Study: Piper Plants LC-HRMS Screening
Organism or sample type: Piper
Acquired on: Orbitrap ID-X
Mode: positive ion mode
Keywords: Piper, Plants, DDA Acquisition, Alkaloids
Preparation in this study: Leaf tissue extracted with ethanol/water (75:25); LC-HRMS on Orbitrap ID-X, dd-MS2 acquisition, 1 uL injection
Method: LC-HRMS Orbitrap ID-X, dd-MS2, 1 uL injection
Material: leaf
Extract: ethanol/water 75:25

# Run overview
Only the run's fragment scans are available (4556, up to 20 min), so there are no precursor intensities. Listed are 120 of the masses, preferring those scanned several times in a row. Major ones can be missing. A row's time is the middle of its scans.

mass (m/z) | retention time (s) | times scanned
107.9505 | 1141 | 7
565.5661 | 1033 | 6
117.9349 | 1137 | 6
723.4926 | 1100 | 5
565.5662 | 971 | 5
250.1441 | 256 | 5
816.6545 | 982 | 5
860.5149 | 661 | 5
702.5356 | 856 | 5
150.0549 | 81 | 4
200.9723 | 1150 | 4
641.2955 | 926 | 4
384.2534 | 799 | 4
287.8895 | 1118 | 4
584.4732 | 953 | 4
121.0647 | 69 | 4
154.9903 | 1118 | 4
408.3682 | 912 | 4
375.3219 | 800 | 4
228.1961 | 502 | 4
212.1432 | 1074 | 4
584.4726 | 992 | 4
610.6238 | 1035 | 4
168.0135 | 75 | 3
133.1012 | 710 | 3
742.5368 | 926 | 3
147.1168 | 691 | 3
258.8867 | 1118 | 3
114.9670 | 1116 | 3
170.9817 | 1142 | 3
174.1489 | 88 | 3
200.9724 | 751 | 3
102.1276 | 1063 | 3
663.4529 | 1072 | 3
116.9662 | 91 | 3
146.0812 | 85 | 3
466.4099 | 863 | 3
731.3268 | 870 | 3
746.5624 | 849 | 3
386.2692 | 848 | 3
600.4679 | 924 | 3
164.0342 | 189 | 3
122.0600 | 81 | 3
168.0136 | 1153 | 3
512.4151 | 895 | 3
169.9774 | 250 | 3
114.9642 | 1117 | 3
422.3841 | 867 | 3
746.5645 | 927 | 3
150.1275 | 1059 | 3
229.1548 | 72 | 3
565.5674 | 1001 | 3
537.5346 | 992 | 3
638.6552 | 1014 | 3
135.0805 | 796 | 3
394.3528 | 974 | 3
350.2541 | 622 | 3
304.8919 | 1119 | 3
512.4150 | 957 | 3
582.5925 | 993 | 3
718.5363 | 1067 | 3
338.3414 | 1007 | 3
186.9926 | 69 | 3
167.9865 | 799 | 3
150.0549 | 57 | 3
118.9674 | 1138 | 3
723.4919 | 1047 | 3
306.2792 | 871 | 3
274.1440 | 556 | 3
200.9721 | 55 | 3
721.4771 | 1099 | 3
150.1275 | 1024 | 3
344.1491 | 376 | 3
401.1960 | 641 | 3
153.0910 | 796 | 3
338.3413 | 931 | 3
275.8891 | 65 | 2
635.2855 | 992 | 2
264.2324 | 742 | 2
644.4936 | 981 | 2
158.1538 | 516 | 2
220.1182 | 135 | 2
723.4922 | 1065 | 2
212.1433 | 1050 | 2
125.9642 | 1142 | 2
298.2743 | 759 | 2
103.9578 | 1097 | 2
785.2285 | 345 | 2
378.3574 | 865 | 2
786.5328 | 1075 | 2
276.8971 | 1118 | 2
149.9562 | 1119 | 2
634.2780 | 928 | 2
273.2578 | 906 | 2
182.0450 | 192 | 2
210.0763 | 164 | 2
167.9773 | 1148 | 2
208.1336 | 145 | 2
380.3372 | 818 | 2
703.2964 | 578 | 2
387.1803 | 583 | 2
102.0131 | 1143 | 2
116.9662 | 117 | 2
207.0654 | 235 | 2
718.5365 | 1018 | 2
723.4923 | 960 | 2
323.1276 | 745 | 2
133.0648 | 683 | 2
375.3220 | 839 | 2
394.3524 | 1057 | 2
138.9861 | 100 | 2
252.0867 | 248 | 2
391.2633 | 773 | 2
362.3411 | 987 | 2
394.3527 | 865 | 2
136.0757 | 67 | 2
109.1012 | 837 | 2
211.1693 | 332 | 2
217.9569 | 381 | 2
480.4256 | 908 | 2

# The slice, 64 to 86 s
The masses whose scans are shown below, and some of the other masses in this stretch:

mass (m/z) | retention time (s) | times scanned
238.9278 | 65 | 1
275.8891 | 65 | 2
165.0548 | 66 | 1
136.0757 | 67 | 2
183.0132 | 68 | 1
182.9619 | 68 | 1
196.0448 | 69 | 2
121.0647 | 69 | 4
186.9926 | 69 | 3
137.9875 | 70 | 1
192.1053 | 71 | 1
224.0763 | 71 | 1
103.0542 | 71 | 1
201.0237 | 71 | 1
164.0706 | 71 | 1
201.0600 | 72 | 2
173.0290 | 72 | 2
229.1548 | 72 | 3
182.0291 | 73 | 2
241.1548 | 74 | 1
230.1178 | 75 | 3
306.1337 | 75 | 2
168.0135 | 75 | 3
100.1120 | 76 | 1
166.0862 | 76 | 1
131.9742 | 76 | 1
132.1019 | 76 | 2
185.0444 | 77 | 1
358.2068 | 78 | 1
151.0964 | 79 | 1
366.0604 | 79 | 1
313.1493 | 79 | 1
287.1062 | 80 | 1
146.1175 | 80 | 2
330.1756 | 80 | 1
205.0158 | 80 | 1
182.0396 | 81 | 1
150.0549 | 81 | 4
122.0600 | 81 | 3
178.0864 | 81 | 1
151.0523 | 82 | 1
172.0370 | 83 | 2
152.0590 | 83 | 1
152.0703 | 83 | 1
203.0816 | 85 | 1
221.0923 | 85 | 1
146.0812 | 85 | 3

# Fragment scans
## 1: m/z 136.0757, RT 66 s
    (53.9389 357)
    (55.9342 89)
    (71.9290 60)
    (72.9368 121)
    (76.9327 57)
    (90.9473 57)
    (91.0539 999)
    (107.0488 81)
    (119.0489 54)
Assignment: The ion is C8H10NO+. May be an in-source fragment. (p = 0.99).
Fragment ions: 91.0539 = C7H7+ loss of CH3NO | 107.0488 = C7H7O+ loss of CH3N | 119.0489 = C8H7O+ loss of NH3

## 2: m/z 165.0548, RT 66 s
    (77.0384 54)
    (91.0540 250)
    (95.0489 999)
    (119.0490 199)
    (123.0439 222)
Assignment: The ion is C9H9O3+. (p = 1.00).
Fragment ions: 77.0384 = C6H5+ loss of C3H4O3 | 91.0540 = C7H7+ loss of C2H2O3 | 95.0489 = C6H7O+ loss of C3H2O2 | 119.0490 = C8H7O+ loss of CH2O2 | 123.0439 = C7H7O2+ loss of C2H2O

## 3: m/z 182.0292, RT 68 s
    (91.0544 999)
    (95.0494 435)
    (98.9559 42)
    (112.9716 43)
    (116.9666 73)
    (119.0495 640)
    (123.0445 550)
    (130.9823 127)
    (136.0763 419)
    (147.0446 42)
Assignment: Fragments with one fitting formula: 95.0494 C6H7O+, 91.0544 C7H7+. Often a marker: 91.0544 (benzyl or tropylium); isomers are possible.

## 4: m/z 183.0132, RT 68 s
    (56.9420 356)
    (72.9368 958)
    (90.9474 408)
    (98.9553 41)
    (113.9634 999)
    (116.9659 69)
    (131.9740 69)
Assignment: Likely inorganic or metal-containing ion. (p = 0.65)

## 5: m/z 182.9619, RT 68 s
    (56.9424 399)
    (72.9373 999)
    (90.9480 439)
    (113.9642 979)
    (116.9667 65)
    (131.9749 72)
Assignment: Likely inorganic or metal-containing ion. (p = 0.80)

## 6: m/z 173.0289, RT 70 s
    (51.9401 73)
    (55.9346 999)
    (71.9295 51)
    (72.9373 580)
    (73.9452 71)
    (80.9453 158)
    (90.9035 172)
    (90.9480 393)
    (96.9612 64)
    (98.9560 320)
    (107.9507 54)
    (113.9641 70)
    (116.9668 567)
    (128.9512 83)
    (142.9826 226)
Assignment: Likely inorganic or metal-containing ion. (p = 0.80)

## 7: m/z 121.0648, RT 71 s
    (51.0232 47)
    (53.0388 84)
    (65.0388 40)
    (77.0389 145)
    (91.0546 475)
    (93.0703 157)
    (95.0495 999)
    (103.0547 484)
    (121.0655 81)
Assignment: The ion is C8H9O+. (p = 1.00).
Fragment ions: 51.0232 = C4H3+ loss of C4H6O | 53.0388 = C4H5+ loss of C4H4O | 65.0388 = C5H5+ loss of C3H4O | 77.0389 = C6H5+ loss of C2H4O | 91.0546 = C7H7+ loss of CH2O | 93.0703 = C7H9+ loss of CO | 95.0495 = C6H7O+ loss of C2H2 | 103.0547 = C8H7+ loss of H2O | 121.0655 = precursor

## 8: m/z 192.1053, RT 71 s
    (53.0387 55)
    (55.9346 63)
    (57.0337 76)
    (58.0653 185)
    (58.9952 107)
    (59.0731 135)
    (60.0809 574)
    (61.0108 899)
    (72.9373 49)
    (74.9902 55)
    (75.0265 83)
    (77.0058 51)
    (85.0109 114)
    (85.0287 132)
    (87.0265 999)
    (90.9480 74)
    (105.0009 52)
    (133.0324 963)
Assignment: The ion is C8H18NO2S+. (p = 0.99).
Chance of each structure for C8H18NO2S [M]+: [(1S)-1-carboxy-3-methylsulfanylpropyl]-trimethylazanium, CSCCC(C(=O)O)[N+](C)(C)C, p=0.24 | something else, p=0.76
Fragment ions: 53.0387 = C4H5+ | 57.0337 = C3H5O+ | 58.0653 = C3H8N+ | 58.9952 = C2H3S+ | 60.0809 = C3H10N+ | 61.0108 = C2H5S+ | 74.9902 = C2H3OS+ | 75.0265 = C3H7S+ | 77.0058 = C2H5OS+ | 85.0109 = C4H5S+ | 85.0287 = C4H5O2+ | 87.0265 = C4H7S+ | 105.0009 = C3H5O2S+ loss of C5H13N | 133.0324 = C5H9O2S+ loss of C3H9N

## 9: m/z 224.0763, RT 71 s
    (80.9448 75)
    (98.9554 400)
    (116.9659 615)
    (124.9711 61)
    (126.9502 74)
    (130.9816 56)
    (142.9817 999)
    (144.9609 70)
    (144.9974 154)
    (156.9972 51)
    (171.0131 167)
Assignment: Best ion formula, uncertain: C7H14NO7+. Another ion of the same compound would help confirm this. Much of the strong signal is not assigned to this ion.

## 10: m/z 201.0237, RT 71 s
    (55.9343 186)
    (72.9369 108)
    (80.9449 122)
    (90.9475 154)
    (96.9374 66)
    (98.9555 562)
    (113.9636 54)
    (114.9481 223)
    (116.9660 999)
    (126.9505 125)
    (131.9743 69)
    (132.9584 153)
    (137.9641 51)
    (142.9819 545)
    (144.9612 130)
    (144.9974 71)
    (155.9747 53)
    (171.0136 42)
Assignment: Likely inorganic or metal-containing ion. (p = 0.65)

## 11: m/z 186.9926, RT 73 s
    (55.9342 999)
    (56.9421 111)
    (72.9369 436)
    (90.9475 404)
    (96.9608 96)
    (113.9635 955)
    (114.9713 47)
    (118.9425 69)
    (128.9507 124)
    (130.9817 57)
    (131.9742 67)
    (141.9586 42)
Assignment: Likely inorganic or metal-containing ion. (p = 0.80)

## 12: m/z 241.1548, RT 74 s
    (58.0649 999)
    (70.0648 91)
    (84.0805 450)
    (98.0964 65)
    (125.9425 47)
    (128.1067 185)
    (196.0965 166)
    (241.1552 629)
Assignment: The ion is C12H21N2O3+. (p = 1.00). Class: Carboxylic acids and derivatives.
Fragment ions: 58.0649 = C3H8N+ | 70.0648 = C4H8N+ | 84.0805 = C5H10N+ | 98.0964 = C6H12N+ | 128.1067 = C7H14NO+ | 196.0965 = C10H14NO3+ loss of C2H7N | 241.1552 = precursor

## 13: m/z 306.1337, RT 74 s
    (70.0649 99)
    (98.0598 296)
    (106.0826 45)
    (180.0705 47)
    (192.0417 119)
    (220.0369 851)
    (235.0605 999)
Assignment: [M+H]+ of C16H19NO5; a weak lead is COc1c(C=CC(=O)N2CCCC2)cc2c(c1OC)OCO2 or something close to it. (p = 0.51).
Chance of each structure for C16H19NO5 [M+H]+: COc1c(C=CC(=O)N2CCCC2)cc2c(c1OC)OCO2, p=0.23 | COc1cc(C=CC(=O)N2CCCC2)c(OC)c2c1OCO2, p=0.23 | something else, p=0.54
Fragment ions: 70.0649 = C4H8N+ | 98.0598 = C5H8NO+ | 192.0417 = C10H8O4+• | 220.0369 = C11H8O5+• | 235.0605 = C12H11O5+ loss of C4H9N

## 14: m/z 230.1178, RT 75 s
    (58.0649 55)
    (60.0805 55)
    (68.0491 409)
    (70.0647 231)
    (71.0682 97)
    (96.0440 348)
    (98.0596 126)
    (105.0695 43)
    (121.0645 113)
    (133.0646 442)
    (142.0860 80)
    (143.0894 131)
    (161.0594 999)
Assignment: The ion is C14H16NO2+. (p = 0.99). Class: Cinnamic acids and derivatives.
Fragment ions: 58.0649 = C3H8N+ | 60.0805 = C3H10N+ | 68.0491 = C4H6N+ | 70.0647 = C4H8N+ | 96.0440 = C5H6NO+ | 98.0596 = C5H8NO+ | 105.0695 = C8H9+ | 121.0645 = C8H9O+ | 133.0646 = C9H9O+ loss of C5H7NO | 142.0860 = C7H12NO2+ loss of C7H4 | 161.0594 = C10H9O2+ loss of C4H7N

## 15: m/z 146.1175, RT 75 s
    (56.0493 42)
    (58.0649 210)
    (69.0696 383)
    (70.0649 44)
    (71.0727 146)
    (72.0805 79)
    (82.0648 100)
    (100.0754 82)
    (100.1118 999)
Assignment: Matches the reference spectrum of N-Methylisoleucine. Formula C7H15NO2, ion [M+H]+, structure CCC(C)C(NC)C(=O)O. Isomers are not excluded. (Organic acids and derivatives / Carboxylic acids and derivatives).
Fragment ions: 56.0493 = C3H6N+ loss of C4H10O2 | 58.0649 = C3H8N+ loss of C4H8O2 | 69.0696 = C5H9+ loss of C2H7NO2 | 70.0649 = C4H8N+ loss of C3H8O2 | 72.0805 = C4H10N+ loss of C3H6O2 | 100.1118 = C6H14N+ loss of CH2O2

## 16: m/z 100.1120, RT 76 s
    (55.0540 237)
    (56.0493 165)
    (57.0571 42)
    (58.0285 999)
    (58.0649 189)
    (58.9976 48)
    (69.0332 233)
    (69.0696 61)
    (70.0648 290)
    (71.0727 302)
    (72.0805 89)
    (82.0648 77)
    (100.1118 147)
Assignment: C6H14N+; most likely C6H13N as [M+H]+. No structure assigned.

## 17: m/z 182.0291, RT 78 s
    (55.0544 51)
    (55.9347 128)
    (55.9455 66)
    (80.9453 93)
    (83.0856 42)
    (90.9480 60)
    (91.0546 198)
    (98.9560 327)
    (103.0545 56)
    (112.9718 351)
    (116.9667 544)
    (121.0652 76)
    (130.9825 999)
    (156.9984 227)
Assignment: Likely inorganic or metal-containing ion. (p = 0.65)

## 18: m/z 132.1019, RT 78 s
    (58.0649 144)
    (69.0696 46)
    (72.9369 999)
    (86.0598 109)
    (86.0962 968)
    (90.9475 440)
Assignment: C6H14NO2+; most likely C6H13NO2 as [M+H]+. No structure assigned. Much of the strong signal is not assigned to this ion.

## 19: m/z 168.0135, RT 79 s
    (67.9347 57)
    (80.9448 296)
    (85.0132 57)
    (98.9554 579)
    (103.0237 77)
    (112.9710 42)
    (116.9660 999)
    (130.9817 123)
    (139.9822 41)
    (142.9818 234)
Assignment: Likely inorganic or metal-containing ion. (p = 0.80)

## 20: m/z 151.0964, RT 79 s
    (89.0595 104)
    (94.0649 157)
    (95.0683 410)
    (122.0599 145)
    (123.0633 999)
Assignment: The ion is C6H15O4+. Much of the strong signal is not assigned to this ion.

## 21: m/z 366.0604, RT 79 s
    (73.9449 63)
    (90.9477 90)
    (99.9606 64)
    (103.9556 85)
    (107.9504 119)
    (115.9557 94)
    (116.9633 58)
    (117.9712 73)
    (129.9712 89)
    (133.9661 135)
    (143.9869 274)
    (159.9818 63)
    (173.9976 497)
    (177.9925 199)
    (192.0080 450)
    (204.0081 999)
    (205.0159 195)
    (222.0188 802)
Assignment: Likely iron adduct ion: FeC12H22O9+. (p = 0.87)

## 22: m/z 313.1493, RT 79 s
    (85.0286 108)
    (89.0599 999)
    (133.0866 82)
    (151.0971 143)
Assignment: C12H25O9+; most likely C12H24O9 as [M+H]+. No structure assigned. (p = 0.93). Class: Organooxygen compounds.
Chance of each structure for C12H24O9 [M+H]+: OCCOCCOCCOC1OC(CO)C(O)C(O)C1O (in silico), p=0.18 | something else, p=0.82
Fragment ions: 85.0286 = C4H5O2+ | 89.0599 = C4H9O2+ | 133.0866 = C6H13O3+ | 151.0971 = C6H15O4+

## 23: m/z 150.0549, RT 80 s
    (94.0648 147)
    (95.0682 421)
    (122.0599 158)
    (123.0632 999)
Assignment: The ion is C8H8NO2+. Much of the strong signal is not assigned to this ion.

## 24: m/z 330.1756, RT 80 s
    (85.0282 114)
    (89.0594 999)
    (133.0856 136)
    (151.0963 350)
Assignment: Comes out with scan 22, and the two masses fit one molecule, C12H24O9, as [M+H]+ there and [M+NH4]+ here. So this ion is probably C12H28NO9+.
Fragment ions: 85.0282 = C4H5O2+ | 89.0594 = C4H9O2+ | 133.0856 = C6H13O3+ | 151.0963 = C6H15O4+

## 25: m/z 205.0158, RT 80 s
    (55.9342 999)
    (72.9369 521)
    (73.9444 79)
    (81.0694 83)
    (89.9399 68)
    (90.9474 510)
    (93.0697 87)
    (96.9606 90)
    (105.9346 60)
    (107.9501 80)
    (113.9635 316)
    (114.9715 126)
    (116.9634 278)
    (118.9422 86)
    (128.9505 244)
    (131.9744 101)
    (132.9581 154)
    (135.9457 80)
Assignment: Likely inorganic or metal-containing ion. (p = 0.80)

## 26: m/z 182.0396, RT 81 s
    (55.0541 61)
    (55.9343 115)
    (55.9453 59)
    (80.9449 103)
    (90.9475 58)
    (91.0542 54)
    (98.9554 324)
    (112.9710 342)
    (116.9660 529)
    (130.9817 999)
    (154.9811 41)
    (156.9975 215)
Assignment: Likely inorganic or metal-containing ion. (p = 0.65)

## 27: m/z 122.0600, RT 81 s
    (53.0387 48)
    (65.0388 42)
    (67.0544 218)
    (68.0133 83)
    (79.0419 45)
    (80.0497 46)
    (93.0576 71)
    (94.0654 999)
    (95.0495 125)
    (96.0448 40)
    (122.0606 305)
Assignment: The ion is C7H8NO+. (p = 1.00).
Fragment ions: 53.0387 = C4H5+ loss of C3H3NO | 65.0388 = C5H5+ loss of C2H3NO | 67.0544 = C5H7+ loss of C2HNO | 68.0133 = C3H2NO+ loss of C4H6 | 80.0497 = C5H6N+ loss of C2H2O | 94.0654 = C6H8N+ loss of CO | 95.0495 = C6H7O+ loss of HCN | 96.0448 = C5H6NO+ loss of C2H2 | 122.0606 = precursor

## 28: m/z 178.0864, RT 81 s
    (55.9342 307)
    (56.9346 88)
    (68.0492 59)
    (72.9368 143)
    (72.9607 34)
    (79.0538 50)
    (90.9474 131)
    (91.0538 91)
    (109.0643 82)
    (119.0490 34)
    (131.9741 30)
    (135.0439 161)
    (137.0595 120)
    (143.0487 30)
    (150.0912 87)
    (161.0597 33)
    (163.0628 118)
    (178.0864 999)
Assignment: The ion is C10H12NO2+. (p = 0.98).
Fragment ions: 68.0492 = C4H6N+ | 79.0538 = C6H7+ loss of C4H5NO2 | 91.0538 = C7H7+ loss of C3H5NO2 | 109.0643 = C7H9O+ loss of C3H3NO | 119.0490 = C8H7O+ loss of C2H5NO | 135.0439 = C8H7O2+ loss of C2H5N | 137.0595 = C8H9O2+ loss of C2H3N | 143.0487 = C10H7O+ loss of H2O + NH3 | 150.0912 = C9H12NO+ loss of CO | 161.0597 = C10H9O2+ loss of NH3 | 163.0628 = C9H9NO2+• | 178.0864 = precursor

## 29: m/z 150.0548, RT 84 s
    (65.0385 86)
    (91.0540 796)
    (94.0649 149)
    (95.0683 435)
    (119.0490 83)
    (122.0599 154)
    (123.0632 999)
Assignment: The ion is C8H8NO2+. Much of the strong signal is not assigned to this ion.

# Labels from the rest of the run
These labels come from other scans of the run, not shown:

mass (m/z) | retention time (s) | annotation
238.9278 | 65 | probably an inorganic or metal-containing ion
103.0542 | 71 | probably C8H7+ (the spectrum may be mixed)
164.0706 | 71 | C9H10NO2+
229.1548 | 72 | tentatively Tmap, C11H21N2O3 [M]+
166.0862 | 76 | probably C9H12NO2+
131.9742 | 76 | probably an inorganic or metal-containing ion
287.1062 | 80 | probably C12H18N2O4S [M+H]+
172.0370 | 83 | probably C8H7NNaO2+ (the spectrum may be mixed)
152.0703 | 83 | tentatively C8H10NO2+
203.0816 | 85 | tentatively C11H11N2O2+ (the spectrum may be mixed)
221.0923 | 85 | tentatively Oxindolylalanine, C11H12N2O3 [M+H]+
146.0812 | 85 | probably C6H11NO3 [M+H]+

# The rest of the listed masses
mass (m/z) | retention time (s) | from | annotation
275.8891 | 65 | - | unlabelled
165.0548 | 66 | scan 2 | C9H9O3+
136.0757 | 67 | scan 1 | C8H10NO+
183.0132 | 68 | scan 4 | probably an inorganic or metal-containing ion
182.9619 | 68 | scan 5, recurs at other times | probably an inorganic or metal-containing ion (perhaps background, or a peak's tail)
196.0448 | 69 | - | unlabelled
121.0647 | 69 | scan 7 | C8H9O+
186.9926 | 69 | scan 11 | probably an inorganic or metal-containing ion
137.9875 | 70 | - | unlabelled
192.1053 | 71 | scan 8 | C8H18NO2S+
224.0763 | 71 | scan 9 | tentatively C7H14NO7+ (the spectrum may be mixed)
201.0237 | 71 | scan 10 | probably an inorganic or metal-containing ion
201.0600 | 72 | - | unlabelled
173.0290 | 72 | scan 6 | probably an inorganic or metal-containing ion
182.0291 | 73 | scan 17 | probably an inorganic or metal-containing ion
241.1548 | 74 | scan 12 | C12H21N2O3+
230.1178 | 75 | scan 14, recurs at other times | C14H16NO2+ (perhaps background, or a peak's tail)
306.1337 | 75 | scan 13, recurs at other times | tentatively COc1c(C=CC(=O)N2CCCC2)cc2c(c1OC)OCO2 or an isomer, C16H19NO5 [M+H]+ (perhaps background, or a peak's tail)
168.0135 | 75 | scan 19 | probably an inorganic or metal-containing ion
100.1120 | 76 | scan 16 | probably C6H13N [M+H]+
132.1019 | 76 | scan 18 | probably C6H13NO2 [M+H]+ (the spectrum may be mixed)
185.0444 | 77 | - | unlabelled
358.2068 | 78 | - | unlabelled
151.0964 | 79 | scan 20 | probably C6H15O4+ (the spectrum may be mixed)
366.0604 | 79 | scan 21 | probably an iron adduct ion
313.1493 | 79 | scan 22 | probably C12H24O9 [M+H]+
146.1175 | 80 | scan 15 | putatively N-Methylisoleucine or an isomer, C7H15NO2 [M+H]+
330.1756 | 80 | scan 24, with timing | probably [M+NH4]+ of the molecule that gives 313.1493 (C12H24O9)
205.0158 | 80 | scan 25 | probably an inorganic or metal-containing ion
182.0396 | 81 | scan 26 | probably an inorganic or metal-containing ion
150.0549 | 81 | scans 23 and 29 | probably C8H8NO2+ (the spectrum may be mixed)
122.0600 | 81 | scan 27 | C7H8NO+
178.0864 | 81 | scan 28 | C10H12NO2+
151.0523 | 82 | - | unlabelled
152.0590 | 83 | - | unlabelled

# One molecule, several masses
- At 79 s, 2 masses probably come from one molecule, C12H24O9: 313.1493 [M+H]+ and 330.1756 [M+NH4]+.